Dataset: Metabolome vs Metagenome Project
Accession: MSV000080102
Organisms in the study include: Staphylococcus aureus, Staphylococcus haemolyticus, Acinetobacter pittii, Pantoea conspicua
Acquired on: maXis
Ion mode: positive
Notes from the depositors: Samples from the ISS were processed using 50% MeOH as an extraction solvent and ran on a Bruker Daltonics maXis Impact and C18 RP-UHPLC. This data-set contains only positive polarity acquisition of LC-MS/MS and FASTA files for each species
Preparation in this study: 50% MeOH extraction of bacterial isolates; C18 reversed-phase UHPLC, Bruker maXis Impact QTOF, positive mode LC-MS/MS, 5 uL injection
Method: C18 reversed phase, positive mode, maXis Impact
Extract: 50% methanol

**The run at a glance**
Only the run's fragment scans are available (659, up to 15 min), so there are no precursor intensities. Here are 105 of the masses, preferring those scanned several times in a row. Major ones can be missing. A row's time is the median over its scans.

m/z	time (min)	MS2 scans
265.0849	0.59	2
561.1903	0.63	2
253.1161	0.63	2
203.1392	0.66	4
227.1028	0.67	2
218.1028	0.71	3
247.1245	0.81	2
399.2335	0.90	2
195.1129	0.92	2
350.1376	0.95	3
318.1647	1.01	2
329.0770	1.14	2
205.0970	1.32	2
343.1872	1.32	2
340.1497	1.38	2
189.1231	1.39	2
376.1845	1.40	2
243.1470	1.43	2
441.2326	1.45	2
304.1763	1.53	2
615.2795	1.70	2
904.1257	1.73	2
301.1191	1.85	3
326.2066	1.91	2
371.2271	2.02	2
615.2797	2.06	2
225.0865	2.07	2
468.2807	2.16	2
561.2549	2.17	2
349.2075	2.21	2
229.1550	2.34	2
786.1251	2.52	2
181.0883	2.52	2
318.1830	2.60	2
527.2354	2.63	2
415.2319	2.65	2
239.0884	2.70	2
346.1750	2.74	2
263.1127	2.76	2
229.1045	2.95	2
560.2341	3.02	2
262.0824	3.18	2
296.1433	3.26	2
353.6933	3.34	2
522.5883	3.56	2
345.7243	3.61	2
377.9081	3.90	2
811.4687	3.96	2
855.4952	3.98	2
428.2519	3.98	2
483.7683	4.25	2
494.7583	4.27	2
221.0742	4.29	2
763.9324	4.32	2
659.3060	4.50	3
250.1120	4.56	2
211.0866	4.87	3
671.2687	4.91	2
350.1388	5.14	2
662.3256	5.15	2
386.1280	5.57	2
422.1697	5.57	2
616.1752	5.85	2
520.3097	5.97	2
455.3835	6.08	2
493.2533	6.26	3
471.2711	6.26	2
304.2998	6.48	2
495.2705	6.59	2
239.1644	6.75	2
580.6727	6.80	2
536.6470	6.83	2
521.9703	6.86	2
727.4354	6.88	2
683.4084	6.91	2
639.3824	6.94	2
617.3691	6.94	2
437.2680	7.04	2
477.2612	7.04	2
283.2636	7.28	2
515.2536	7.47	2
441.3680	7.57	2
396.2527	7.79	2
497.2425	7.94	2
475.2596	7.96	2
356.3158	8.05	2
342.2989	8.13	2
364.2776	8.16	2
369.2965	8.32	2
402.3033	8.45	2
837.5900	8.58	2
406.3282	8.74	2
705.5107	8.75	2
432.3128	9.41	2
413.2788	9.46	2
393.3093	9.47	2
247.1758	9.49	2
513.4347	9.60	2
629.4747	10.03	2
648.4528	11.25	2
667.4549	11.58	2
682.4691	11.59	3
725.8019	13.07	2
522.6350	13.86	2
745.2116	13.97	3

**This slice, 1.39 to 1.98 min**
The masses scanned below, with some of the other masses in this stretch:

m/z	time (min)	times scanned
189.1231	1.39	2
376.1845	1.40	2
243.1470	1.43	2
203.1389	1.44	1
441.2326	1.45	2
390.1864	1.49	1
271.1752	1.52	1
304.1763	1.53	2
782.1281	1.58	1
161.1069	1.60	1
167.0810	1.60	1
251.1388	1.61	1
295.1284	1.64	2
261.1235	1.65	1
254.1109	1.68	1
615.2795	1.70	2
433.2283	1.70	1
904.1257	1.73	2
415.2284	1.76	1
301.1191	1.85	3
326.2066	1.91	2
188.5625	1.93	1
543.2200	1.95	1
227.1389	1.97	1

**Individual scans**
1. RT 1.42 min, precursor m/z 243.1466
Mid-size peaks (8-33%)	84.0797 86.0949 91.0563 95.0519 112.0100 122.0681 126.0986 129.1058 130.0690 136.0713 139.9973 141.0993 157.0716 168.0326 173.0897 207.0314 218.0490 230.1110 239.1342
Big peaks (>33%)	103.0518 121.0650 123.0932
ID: Fragments with one fitting formula: 121.0650 C8H9O+, 84.0797 C5H10N+.

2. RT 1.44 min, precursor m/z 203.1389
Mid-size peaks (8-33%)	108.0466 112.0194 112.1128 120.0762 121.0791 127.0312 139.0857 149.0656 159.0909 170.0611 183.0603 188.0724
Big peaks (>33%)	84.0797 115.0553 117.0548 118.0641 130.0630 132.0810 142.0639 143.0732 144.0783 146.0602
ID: [M+H]+ of C9H18N2O3; a weak lead is Ala-Leu, CC(C)CC(NC(=O)C(C)N)C(=O)O or something close to it. Much of the strong signal is not assigned to this ion.

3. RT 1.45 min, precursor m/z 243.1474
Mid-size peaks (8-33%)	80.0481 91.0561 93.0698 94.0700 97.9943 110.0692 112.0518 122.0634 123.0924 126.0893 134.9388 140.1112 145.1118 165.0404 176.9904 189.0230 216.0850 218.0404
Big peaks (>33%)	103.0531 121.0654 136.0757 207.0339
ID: Fragments with one fitting formula: 123.0924 C7H11N2+, 121.0654 C8H9O+, 93.0698 C7H9+.

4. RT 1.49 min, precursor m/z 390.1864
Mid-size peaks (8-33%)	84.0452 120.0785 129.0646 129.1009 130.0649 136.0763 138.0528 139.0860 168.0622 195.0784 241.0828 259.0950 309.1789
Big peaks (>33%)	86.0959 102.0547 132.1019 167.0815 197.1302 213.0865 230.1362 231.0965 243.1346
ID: Tentative composition C16H28N3O8+. Confidence 0.57.
Peak formulas, by exact mass: m/z 84.0452 C4H6NO+ | m/z 86.0959 C5H12N+ | m/z 102.0547 C4H8NO2+ | m/z 130.0649 C9H8N+ | m/z 132.1019 C6H14NO2+ | m/z 136.0763 C8H10NO+ | m/z 139.0860 C7H11N2O+ | m/z 167.0815 C8H11N2O2+ | m/z 168.0622 C3H10N3O5+ | m/z 195.0784 C12H9N3+• | m/z 213.0865 C9H13N2O4+ | m/z 231.0965 C9H15N2O5+ | m/z 241.0828 C10H13N2O5+ | m/z 243.1346 C11H19N2O4+
Ranked candidates for C16H27N3O8 [M+H]+: Glu-Glu-Leu, CC(C)CC(NC(=O)C(CCC(=O)O)NC(=O)C(N)CCC(=O)O)C(=O)O: 0.22 | Glu-Glu-Ile, CCC(C)C(NC(=O)C(CCC(=O)O)NC(=O)C(N)CCC(=O)O)C(=O)O: 0.14 | Ile-Glu-Glu, CCC(C)C(N)C(=O)NC(CCC(=O)O)C(=O)NC(CCC(=O)O)C(=O)O: 0.03 | other: 0.61

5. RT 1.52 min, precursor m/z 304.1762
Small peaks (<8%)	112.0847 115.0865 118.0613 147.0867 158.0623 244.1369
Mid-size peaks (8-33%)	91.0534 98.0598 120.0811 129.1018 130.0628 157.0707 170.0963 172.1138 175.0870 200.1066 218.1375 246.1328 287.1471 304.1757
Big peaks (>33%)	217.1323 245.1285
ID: [M+H]+ of C15H21N5O2; probably N=C(N)NCCCC1NC(=O)C(Cc2ccccc2)NC1=O or a near isomer. Confidence 0.76. Likely class: Carboxylic acids and derivatives.
Peak formulas, by exact mass: m/z 91.0534 C7H7+ | m/z 98.0598 C5H8NO+ | m/z 115.0865 C5H11N2O+ | m/z 118.0613 C3H8N3O2+ | m/z 120.0811 C8H10N+ | m/z 129.1018 C6H13N2O+ | m/z 147.0867 C4H11N4O2+ | m/z 170.0963 C12H12N+ | m/z 175.0870 C10H11N2O+ | m/z 200.1066 C13H14NO+ | m/z 245.1285 C14H17N2O2+ (CH5N3 lost) | m/z 304.1757 precursor

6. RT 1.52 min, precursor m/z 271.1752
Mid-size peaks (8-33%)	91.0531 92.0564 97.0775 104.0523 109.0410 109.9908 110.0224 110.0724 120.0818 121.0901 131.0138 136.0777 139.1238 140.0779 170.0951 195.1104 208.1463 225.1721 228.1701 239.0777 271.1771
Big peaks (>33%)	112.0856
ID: Precursor loses HNCO to 228.1701.

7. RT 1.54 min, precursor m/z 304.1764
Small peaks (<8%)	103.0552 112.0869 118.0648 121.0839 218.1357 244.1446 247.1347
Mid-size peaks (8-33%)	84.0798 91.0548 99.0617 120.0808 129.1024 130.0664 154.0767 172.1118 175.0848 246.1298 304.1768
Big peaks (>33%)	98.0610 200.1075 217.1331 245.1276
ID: [M+H]+ of C15H21N5O2; probably N=C(N)NCCCC1NC(=O)C(Cc2ccccc2)NC1=O or a near isomer. Confidence 0.76. Likely class: Carboxylic acids and derivatives.
Peak formulas, by exact mass: m/z 84.0798 C5H10N+ | m/z 91.0548 C7H7+ | m/z 98.0610 C5H8NO+ | m/z 112.0869 C5H10N3+ | m/z 118.0648 C8H8N+ | m/z 120.0808 C8H10N+ | m/z 129.1024 C6H13N2O+ | m/z 172.1118 C12H14N+ | m/z 175.0848 C8H9N5+• | m/z 200.1075 C13H14NO+ | m/z 217.1331 C13H17N2O+ (C2H5N3O lost) | m/z 244.1446 C14H18N3O+ (CH4N2O lost) | m/z 245.1276 C14H17N2O2+ (CH5N3 lost) | m/z 304.1768 precursor

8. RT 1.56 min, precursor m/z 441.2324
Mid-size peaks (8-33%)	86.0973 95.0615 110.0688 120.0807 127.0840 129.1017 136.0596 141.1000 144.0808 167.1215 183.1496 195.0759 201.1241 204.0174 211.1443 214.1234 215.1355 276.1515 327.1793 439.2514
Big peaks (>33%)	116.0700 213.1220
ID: Fragments with one fitting formula: 144.0808 C10H10N+, 120.0807 C8H10N+, 116.0700 C5H10NO2+, 86.0973 C5H12N+. Often a marker: 120.0807 (phenylalanine immonium); isomers are possible.

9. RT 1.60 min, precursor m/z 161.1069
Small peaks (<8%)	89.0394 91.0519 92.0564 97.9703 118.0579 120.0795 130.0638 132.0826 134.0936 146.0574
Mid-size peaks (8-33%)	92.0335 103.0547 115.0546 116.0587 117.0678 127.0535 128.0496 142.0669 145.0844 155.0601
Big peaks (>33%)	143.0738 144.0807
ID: [M+H]+ of C10H12N2, probably Tryptamine, NCCc1c[nH]c2ccccc12. Confidence 0.80. Likely class: Indoles and derivatives.
Peak formulas, by exact mass: m/z 89.0394 C7H5+ (C3H8N2 lost) | m/z 103.0547 C8H7+ (C2H6N2 lost) | m/z 115.0546 C9H7+ (CH6N2 lost) | m/z 143.0738 C10H9N+• | m/z 144.0807 C10H10N+ (NH3 lost)
Ranked candidates for C10H12N2 [M+H]+: Tryptamine, NCCc1c[nH]c2ccccc12: 0.80 | other: 0.20

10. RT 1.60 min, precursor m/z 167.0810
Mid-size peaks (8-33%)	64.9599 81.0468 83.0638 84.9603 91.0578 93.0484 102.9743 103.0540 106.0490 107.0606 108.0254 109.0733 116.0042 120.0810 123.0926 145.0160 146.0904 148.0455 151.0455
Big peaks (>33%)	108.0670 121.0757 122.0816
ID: C8H11N2O2+; most likely C8H10N2O2 as [M+H]+. No structure assigned.

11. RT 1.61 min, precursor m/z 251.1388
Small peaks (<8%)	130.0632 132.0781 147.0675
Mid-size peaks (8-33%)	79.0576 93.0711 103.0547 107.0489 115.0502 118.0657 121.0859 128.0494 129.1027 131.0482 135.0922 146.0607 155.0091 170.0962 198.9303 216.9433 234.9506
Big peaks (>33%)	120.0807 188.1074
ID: C13H19N2O3+; most likely C13H18N2O3 as [M+H]+. No structure assigned. Confidence 0.77.
Peak formulas, by exact mass: m/z 103.0547 C8H7+ | m/z 107.0489 C7H7O+ | m/z 115.0502 C4H7N2O2+ | m/z 118.0657 C8H8N+ | m/z 120.0807 C8H10N+ | m/z 128.0494 C9H6N+ | m/z 129.1027 C6H13N2O+ | m/z 131.0482 C9H7O+ | m/z 135.0922 C8H11N2+ | m/z 146.0607 C9H8NO+ | m/z 170.0962 C12H12N+ | m/z 188.1074 C12H14NO+ (CH5NO2 lost)
Ranked candidates for C13H18N2O3 [M+H]+: COC(=O)C(Cc1ccccc1)NC(=O)C(C)N: 0.15 | other: 0.85

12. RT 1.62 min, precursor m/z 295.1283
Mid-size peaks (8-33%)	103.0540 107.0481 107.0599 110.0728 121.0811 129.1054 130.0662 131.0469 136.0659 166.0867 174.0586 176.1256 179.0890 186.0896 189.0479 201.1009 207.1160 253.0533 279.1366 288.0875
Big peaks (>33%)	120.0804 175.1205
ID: C14H19N2O5+; most likely C14H18N2O5 as [M+H]+. No structure assigned.

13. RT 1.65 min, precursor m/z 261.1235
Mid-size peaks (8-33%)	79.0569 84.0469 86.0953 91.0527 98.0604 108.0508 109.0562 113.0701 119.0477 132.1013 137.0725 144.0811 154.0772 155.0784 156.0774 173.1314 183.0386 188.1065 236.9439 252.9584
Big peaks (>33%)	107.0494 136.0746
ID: [M+H]+ of C14H16N2O3; a weak lead is cyclo(tyrosyl-prolyl), O=C1NC(Cc2ccc(O)cc2)C(=O)N2CCCC12 or something close to it. Confidence 0.56. Likely class: Carboxylic acids and derivatives.
Peak formulas, by exact mass: m/z 98.0604 C5H8NO+ | m/z 107.0494 C7H7O+ | m/z 113.0701 C5H9N2O+ | m/z 136.0746 C8H10NO+ | m/z 144.0811 C10H10N+ | m/z 154.0772 C12H10+• | m/z 173.1314 C13H17+ (CN2O3 lost) | m/z 188.1065 C12H14NO+ (C2H3NO2 lost)

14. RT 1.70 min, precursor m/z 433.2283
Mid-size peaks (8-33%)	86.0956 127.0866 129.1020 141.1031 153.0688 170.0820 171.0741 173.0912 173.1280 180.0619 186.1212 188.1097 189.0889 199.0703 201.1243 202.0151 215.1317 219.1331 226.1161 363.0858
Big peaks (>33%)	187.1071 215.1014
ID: Fragments with one fitting formula: 173.0912 C7H13N2O3+, 170.0820 C8H12NO3+, 86.0956 C5H12N+. Often a marker: 86.0956 (leucine or isoleucine immonium); isomers are possible.

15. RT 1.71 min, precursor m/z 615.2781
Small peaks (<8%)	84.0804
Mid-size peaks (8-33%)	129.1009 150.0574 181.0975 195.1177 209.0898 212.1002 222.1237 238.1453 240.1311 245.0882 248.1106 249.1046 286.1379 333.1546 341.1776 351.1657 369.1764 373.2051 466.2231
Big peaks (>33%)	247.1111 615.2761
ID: Fragments with one fitting formula: 84.0804 C5H10N+.

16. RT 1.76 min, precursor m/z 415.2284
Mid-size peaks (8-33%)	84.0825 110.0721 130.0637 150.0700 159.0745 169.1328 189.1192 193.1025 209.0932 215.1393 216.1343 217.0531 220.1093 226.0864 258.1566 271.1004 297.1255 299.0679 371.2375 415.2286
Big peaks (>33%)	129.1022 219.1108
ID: Precursor loses CO2 to 371.2375.

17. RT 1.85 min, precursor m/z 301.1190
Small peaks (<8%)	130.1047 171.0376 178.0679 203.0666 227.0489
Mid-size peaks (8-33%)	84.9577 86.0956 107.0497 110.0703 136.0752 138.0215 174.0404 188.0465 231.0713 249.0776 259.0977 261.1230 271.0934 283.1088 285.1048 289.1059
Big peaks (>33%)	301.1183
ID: Precursor loses H2O to 283.1088. Fragments with one fitting formula: 107.0497 C7H7O+, 86.0956 C5H12N+. Often a marker: 86.0956 (leucine or isoleucine immonium); isomers are possible.

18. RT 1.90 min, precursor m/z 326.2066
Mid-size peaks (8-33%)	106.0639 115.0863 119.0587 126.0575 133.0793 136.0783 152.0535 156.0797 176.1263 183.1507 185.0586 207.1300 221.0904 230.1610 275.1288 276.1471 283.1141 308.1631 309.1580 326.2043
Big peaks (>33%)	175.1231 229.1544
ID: C16H28N3O4+; most likely C16H27N3O4 as [M+H]+. No structure assigned. A better scan would help confirm this. Confidence 0.81.
Peak formulas, by exact mass: m/z 115.0863 C5H11N2O+ | m/z 156.0797 C11H10N+ | m/z 175.1231 C11H15N2+ | m/z 229.1544 C11H21N2O3+ (C5H7NO lost) | m/z 276.1471 C15H20N2O3+• | m/z 326.2043 precursor
Ranked candidates for C16H27N3O4 [M+H]+: Pro-Pro-Ile, CCC(C)C(NC(=O)C1CCCN1C(=O)C1CCCN1)C(=O)O: 0.15 | Pro-Pro-Leu, CC(C)CC(NC(=O)C1CCCN1C(=O)C1CCCN1)C(=O)O: 0.14 | CC(C)C(NC(=O)C1CCN(C(=O)C2CCCN2)CC1)C(=O)O: 0.06 | other: 0.65

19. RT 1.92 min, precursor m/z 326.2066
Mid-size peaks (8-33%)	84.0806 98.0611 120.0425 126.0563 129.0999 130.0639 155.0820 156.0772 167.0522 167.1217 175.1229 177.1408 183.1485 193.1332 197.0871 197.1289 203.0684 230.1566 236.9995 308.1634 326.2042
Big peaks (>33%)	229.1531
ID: Tentative composition C16H28N3O4+. A better scan would help confirm this.

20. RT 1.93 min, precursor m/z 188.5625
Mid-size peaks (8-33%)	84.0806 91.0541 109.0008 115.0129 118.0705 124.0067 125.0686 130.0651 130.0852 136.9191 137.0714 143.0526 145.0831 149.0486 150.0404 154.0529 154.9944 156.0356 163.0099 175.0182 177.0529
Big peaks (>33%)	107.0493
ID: No confident match or formula.

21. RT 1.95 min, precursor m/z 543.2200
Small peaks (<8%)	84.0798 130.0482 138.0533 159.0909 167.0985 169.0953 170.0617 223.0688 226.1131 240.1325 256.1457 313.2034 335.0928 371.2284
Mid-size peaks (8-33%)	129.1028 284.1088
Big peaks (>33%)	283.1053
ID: Fragments with one fitting formula: 159.0909 C10H11N2+, 129.1028 C6H13N2O+, 84.0798 C5H10N+.

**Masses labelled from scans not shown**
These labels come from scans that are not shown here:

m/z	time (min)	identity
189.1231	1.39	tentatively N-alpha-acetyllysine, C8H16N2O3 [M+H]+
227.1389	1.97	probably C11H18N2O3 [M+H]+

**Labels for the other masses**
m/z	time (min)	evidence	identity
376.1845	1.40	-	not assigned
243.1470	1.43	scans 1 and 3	not assigned
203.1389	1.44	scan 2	tentatively Ala-Leu or an isomer, C9H18N2O3 [M+H]+ (the spectrum may be mixed)
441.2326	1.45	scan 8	not assigned
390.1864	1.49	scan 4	tentatively C16H28N3O8+
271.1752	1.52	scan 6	not assigned
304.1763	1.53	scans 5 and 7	likely N=C(N)NCCCC1NC(=O)C(Cc2ccccc2)NC1=O or an isomer, C15H21N5O2 [M+H]+
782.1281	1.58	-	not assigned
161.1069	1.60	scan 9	likely Tryptamine, C10H12N2 [M+H]+
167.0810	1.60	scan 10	probably C8H10N2O2 [M+H]+
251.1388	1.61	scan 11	probably C13H18N2O3 [M+H]+
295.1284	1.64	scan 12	probably C14H18N2O5 [M+H]+
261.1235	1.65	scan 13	tentatively cyclo(tyrosyl-prolyl) or an isomer, C14H16N2O3 [M+H]+
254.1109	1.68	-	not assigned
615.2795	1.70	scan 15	not assigned
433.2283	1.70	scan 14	not assigned
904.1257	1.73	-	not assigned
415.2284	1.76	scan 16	not assigned
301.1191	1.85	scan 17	not assigned
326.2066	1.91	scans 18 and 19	probably C16H27N3O4 [M+H]+
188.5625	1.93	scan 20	not assigned
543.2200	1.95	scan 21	not assigned